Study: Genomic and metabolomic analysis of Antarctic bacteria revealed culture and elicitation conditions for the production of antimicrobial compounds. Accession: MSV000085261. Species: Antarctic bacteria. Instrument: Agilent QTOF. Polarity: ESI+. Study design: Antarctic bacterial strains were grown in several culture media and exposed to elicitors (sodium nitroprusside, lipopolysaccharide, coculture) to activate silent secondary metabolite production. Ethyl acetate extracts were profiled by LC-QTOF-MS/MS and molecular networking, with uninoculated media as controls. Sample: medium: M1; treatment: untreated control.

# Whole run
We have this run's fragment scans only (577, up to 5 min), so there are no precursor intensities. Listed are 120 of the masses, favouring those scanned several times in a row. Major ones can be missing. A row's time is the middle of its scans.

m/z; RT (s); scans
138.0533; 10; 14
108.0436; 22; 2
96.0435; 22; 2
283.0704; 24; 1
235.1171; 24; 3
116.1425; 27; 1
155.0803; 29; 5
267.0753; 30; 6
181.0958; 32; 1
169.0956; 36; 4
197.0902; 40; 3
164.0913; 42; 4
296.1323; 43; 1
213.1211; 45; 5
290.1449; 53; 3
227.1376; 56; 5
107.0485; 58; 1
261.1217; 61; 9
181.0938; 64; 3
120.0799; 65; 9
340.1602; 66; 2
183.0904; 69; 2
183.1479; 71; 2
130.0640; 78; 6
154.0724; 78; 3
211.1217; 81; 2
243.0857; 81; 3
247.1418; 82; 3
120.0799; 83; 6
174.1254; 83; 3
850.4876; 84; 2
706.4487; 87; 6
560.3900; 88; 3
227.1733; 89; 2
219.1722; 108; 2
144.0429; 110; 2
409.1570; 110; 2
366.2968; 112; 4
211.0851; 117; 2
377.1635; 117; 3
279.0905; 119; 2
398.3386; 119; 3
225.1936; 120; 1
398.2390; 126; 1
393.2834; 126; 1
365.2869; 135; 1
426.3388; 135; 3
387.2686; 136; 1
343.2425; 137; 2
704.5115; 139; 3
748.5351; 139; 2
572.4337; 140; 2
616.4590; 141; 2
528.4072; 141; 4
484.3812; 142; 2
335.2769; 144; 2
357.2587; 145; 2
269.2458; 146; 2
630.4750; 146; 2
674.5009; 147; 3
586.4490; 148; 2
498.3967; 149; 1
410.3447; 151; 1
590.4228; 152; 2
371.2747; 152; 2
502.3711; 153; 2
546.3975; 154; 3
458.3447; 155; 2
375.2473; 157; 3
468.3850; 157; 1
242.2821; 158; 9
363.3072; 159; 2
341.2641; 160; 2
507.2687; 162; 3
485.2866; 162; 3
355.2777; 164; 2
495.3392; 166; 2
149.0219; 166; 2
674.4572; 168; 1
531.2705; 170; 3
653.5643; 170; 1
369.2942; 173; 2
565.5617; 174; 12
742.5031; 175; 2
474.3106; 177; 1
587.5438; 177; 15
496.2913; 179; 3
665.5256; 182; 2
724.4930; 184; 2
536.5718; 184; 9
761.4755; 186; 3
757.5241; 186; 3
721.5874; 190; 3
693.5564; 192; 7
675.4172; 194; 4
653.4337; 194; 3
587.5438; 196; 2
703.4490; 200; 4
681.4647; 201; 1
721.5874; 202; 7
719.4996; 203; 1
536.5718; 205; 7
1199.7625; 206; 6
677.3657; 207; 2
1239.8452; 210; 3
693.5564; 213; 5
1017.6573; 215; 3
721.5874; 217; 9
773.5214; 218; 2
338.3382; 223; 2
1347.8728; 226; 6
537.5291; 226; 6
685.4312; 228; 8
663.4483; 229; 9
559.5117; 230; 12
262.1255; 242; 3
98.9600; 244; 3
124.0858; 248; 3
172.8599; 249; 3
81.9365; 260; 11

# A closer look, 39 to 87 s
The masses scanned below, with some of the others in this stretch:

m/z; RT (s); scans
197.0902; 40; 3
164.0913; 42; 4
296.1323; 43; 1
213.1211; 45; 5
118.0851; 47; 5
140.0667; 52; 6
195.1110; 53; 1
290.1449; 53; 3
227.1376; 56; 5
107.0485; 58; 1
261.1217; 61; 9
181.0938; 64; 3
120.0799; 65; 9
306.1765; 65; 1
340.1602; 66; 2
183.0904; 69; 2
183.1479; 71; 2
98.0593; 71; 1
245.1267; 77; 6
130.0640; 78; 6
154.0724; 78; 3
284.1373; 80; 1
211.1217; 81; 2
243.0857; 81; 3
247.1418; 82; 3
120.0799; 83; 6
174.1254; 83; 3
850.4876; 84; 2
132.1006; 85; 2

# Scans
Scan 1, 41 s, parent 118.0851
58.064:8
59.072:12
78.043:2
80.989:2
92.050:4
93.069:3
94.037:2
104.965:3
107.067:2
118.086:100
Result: The ion is C5H12NO2+.

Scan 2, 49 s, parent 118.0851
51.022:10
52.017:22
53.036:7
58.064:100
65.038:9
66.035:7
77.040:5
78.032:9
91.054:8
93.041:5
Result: Ion formula probably C5H12NO2+. (p = 0.80).
Annotated peaks:
51.022: C4H3+
52.017: C3H2N+
58.064: C3H8N+
65.038: C5H5+
66.035: C4H4N+

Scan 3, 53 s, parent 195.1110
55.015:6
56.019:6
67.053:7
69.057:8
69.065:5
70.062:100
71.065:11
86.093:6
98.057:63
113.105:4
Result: The ion is C10H15N2O2+. A better scan would help confirm this. Much of the strong signal is not assigned to this ion.

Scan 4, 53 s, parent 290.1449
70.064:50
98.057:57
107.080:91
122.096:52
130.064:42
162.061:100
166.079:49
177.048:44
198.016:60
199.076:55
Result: Small ions: 107.080 C3H11N2O2+, 70.064 C4H8N+. No formula scored well. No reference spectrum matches.

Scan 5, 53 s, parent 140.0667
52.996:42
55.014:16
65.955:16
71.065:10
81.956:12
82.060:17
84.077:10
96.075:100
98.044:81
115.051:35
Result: Ion formula probably C5H11NNaO2+. A better scan would help confirm this. Much of the strong signal is not assigned to this ion.

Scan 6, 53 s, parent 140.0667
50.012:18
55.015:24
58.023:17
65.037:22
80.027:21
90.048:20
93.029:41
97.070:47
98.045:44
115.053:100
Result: Ion formula probably C5H11NNaO2+. A better scan would help confirm this. Much of the strong signal is not assigned to this ion.

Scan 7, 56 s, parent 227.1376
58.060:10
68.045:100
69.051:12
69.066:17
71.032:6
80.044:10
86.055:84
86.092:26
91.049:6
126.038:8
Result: The ion is C11H19N2O3+. A better scan would help confirm this. Much of the strong signal is not assigned to this ion.

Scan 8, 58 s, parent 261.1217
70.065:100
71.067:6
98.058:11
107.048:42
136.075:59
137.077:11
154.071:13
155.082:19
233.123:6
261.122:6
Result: cyclo(tyrosyl-prolyl), C14H16N2O3, [M+H]+, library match (level 2). SMILES O=C1C(Cc2ccc(O)cc2)N=C(O)C2CCCN12 Stereochemistry is not determined. Compound class: Organic acids and derivatives / Carboxylic acids and derivatives.
Annotated peaks:
70.065: C4H8N+ pyrrolinium (proline/pyrrolidine immonium)
98.058: C5H8NO+
107.048: C7H7O+ hydroxybenzyl
136.075: C8H10NO+ tyrosine immonium
155.082: C7H11N2O2+ (*C1N=C(O)C2CCCN2C1=O)
261.122: precursor

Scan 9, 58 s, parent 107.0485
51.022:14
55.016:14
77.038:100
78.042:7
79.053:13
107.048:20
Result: The ion is C7H7O+. Possibly formed in the source. (p = 1.00).
Annotated peaks:
51.022: C4H3+
55.016: C3H3O+
77.038: C6H5+
79.053: C6H7+
107.048: precursor

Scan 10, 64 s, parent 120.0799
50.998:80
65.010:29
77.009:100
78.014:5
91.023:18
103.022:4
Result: Ion formula probably C8H10N+. A better scan would help confirm this. Much of the strong signal is not assigned to this ion.

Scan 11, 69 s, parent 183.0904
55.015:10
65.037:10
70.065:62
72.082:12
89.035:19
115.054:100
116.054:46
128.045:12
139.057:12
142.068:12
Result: Tentatively Harman, Cc1nccc2c1[nH]c1ccccc12 (C12H10N2, [M+H]+).

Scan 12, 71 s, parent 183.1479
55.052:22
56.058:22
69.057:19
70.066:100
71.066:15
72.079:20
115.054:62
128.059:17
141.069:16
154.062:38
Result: The ion is C10H19N2O+. A better scan would help confirm this. Much of the strong signal is not assigned to this ion.

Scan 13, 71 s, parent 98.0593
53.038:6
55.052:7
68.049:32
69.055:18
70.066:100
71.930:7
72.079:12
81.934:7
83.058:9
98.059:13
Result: Likely formula C5H7NO ([M+H]+, ion C5H8NO+). A better scan would help confirm this. (p = 0.82).
Annotated peaks:
53.038: C4H5+
55.052: C4H7+
68.049: C4H6N+
70.066: C4H8N+
98.059: precursor
Candidates, with the chance of each:
3,4-dihydro-2H-pyrrole-5-carbaldehyde, O=CC1=NCCC1 as [M+H]+ (11%)
Proline, O=C(O)C1CCCN1 as [M+H-H2O]+ (6%)
5-methyl-6H-1,3-oxazine, CC1=CN=COC1 as [M+H]+ (3%)
something else (80%)

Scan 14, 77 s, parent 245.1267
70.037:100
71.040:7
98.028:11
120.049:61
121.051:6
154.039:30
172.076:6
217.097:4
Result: Ion formula probably C14H17N2O2+. A better scan would help confirm this. Much of the strong signal is not assigned to this ion.

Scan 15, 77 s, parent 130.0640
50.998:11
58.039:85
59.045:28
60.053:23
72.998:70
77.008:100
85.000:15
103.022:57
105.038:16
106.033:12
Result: Ion formula probably C9H8N+. A better scan would help confirm this. Much of the strong signal is not assigned to this ion.

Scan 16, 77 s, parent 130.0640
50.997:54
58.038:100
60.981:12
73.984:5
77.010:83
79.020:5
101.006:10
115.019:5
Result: The ion is C9H8N+. A better scan would help confirm this. Much of the strong signal is not assigned to this ion.

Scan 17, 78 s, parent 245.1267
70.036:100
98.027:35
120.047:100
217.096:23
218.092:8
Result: Ion formula probably C14H17N2O2+. A better scan would help confirm this.

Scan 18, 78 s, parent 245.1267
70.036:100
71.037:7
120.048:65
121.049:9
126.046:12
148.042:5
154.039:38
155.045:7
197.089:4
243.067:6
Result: Ion formula probably C14H17N2O2+. A better scan would help confirm this. Much of the strong signal is not assigned to this ion.

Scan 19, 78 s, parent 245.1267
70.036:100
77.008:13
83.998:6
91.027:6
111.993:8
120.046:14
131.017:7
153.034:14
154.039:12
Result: Ion formula probably C14H17N2O2+. A better scan would help confirm this. Much of the strong signal is not assigned to this ion.

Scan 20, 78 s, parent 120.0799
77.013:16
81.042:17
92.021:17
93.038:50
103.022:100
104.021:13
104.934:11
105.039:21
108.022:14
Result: Ion formula probably C8H10N+. A better scan would help confirm this.

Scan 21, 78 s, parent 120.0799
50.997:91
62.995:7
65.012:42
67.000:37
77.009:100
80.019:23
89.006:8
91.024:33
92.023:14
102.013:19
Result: Ion formula probably C8H10N+. A better scan would help confirm this. Much of the strong signal is not assigned to this ion.

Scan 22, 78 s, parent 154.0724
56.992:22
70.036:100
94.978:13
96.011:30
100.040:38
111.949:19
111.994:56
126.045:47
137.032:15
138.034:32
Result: Ion formula probably C5H8N5O+. A better scan would help confirm this.

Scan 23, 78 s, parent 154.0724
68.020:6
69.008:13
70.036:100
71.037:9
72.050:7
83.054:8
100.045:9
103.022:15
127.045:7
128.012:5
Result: Ion formula probably C5H8N5O+. A better scan would help confirm this. Much of the strong signal is not assigned to this ion.

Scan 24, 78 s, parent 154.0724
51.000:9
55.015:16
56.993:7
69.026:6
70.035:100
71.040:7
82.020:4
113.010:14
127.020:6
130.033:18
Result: Ion formula probably C5H8N5O+. A better scan would help confirm this. Much of the strong signal is not assigned to this ion.

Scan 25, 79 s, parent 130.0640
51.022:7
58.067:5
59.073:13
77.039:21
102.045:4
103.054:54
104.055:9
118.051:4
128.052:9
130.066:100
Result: The ion is C9H8N+. Possibly formed in the source. (p = 1.00).
Annotated peaks:
51.022: C4H3+
77.039: C6H5+
103.054: C8H7+
130.066: precursor

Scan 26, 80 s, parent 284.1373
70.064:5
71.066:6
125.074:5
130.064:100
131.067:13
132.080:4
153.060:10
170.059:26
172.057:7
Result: C16H17N3O2, seen as [M+H]+. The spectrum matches cyclo(L-Trp-L-Pro), O=C1NC(Cc2c[nH]c3ccccc23)C(=O)N2CCCC12 (MSI level 2). A positional isomer or stereoisomer could give the same spectrum. (Organic acids and derivatives / Carboxylic acids and derivatives).
Annotated peaks:
130.064: C9H8N+ indolylmethyl (quinolinium)
132.080: C9H10N+ (*Cc1c[nH]c2ccccc12)
170.059: C11H8NO+

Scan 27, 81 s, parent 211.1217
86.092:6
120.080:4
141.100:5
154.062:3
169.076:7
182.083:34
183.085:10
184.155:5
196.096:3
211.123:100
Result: Likely formula C14H14N2 ([M+H]+, ion C14H15N2+). A better scan would help confirm this. (p = 0.89).
Annotated peaks:
120.080: C8H10N+
169.076: C11H9N2+
211.123: precursor
Candidates, with the chance of each:
1-propyl-9H-pyrido[3,4-b]indole, CCCc1nccc2c1[nH]c1ccccc12 as [M+H]+ (40%)
1-ethyl-2-methyl-9H-pyrido[3,4-b]indol-2-ium, CCc1c2[nH]c3ccccc3c2cc[n+]1C as [M]+ (4%)
3-Amino-9-ethylcarbazole, CCn1c2ccccc2c2cc(N)ccc21 as [M+H]+ (3%)
something else (53%)

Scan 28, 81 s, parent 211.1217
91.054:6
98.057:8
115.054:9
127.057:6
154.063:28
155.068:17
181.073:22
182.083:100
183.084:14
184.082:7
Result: Likely formula C14H14N2 ([M+H]+, ion C14H15N2+). A better scan would help confirm this. (p = 0.85).
Annotated peaks:
91.054: C7H7+
115.054: C9H7+
Candidates for C14H14N2 [M+H]+, with the chance of each:
1-propyl-9H-pyrido[3,4-b]indole, CCCc1nccc2c1[nH]c1ccccc12 (31%)
3-Amino-9-ethylcarbazole, CCn1c2ccccc2c2cc(N)ccc21 (3%)
something else (66%)

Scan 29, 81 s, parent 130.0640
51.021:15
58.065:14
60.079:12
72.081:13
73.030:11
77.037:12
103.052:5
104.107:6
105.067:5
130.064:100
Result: Ion formula probably C9H8N+. Possibly formed in the source.

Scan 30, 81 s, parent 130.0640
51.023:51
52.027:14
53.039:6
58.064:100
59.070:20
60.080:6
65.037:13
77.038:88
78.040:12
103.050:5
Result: The ion is C9H8N+. A better scan would help confirm this. (p = 0.97).
Annotated peaks:
51.023: C4H3+
53.039: C4H5+
65.037: C5H5+
77.038: C6H5+

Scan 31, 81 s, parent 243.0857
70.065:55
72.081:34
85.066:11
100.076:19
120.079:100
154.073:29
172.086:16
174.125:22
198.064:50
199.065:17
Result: The ion is C12H11N4O2+. A better scan would help confirm this.

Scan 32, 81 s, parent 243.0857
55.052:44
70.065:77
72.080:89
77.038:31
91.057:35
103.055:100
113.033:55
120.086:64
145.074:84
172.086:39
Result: Tentatively lumichrome, Cc1cc2nc3[nH]c(=O)[nH]c(=O)c3nc2cc1C (C12H10N4O2, [M+H]+).

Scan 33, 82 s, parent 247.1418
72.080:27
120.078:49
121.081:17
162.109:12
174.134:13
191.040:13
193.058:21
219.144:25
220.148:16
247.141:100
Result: Ion formula probably C14H19N2O2+. A better scan would help confirm this.

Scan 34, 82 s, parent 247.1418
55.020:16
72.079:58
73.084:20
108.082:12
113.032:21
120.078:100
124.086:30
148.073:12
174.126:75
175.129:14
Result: Ion formula probably C14H19N2O2+. A better scan would help confirm this.

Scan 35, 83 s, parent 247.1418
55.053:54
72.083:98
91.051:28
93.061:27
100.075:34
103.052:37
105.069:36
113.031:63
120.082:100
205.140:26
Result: Ion formula probably C14H19N2O2+. A better scan would help confirm this. Much of the strong signal is not assigned to this ion.

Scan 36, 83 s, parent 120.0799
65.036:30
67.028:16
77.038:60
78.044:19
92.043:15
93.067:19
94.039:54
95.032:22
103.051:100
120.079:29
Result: The ion is C8H10N+. A better scan would help confirm this. Much of the strong signal is not assigned to this ion.

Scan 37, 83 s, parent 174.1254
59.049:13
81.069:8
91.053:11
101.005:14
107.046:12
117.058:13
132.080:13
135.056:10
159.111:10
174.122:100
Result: Small ions: 59.049 C3H7O+. No formula scored well. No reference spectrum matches.

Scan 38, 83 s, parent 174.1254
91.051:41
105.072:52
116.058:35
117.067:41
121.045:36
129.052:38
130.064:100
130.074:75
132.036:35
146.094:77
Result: Ion formula probably C12H16N+. A better scan would help confirm this. Much of the strong signal is not assigned to this ion.

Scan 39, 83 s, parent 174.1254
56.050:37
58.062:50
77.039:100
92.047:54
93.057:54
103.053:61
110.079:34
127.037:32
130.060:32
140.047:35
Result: Ion formula probably C12H16N+. A better scan would help confirm this. Much of the strong signal is not assigned to this ion.

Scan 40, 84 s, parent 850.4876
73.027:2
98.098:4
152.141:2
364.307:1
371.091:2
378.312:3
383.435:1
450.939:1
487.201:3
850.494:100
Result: Small ions: 73.027 C3H5O2+. No formula scored well. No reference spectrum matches.

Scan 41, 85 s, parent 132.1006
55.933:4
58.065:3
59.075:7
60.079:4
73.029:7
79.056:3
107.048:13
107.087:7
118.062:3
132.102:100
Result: The ion is C6H14NO2+. A better scan would help confirm this.

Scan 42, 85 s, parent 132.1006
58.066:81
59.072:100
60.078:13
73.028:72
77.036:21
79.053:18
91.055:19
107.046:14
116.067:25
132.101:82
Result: The ion is C6H14NO2+. A better scan would help confirm this. (p = 0.98).
Annotated peaks:
58.066: C3H8N+
73.028: C3H5O2+
79.053: C6H7+
132.101: precursor
Candidates, with the chance of each:
(2-hydroxy-3-oxopropyl)-trimethylazanium, C[N+](C)(C)CC(O)C=O as [M]+ (17%)
Beta-alanine betaine, C[N+](C)(C)CCC(=O)[O-] as [M+H]+ (13%)
something else (70%)

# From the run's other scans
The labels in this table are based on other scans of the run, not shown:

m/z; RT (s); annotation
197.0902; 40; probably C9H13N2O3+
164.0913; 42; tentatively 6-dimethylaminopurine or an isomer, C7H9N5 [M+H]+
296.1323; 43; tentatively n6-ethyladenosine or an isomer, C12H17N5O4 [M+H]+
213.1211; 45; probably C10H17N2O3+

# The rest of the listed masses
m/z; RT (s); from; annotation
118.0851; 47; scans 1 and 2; probably C5H12NO2+
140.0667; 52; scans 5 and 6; tentatively C5H11NNaO2+ (the spectrum may be mixed)
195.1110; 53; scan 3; probably C10H15N2O2+ (the spectrum may be mixed)
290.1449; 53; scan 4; unknown
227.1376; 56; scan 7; probably C11H19N2O3+ (the spectrum may be mixed)
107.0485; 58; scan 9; C7H7O+
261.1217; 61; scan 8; putatively cyclo(tyrosyl-prolyl), C14H16N2O3 [M+H]+
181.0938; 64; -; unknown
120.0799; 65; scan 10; tentatively C8H10N+ (the spectrum may be mixed)
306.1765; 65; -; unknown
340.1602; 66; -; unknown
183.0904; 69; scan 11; tentatively Harman, C12H10N2 [M+H]+
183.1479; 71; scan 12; probably C10H19N2O+ (the spectrum may be mixed)
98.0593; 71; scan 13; probably C5H7NO [M+H]+
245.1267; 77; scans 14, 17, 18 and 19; tentatively C14H17N2O2+ (the spectrum may be mixed)
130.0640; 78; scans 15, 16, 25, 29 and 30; tentatively C9H8N+ (the spectrum may be mixed)
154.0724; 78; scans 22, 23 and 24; tentatively C5H8N5O+
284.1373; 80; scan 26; putatively cyclo(L-Trp-L-Pro), C16H17N3O2 [M+H]+
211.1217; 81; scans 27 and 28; probably C14H14N2 [M+H]+
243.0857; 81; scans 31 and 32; tentatively lumichrome, C12H10N4O2 [M+H]+
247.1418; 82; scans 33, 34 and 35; tentatively C14H19N2O2+
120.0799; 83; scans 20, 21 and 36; tentatively C8H10N+
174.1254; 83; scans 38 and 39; tentatively C12H16N+ (the spectrum may be mixed)
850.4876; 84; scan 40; unknown
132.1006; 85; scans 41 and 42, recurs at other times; probably C6H14NO2+ (perhaps background, or a peak's tail)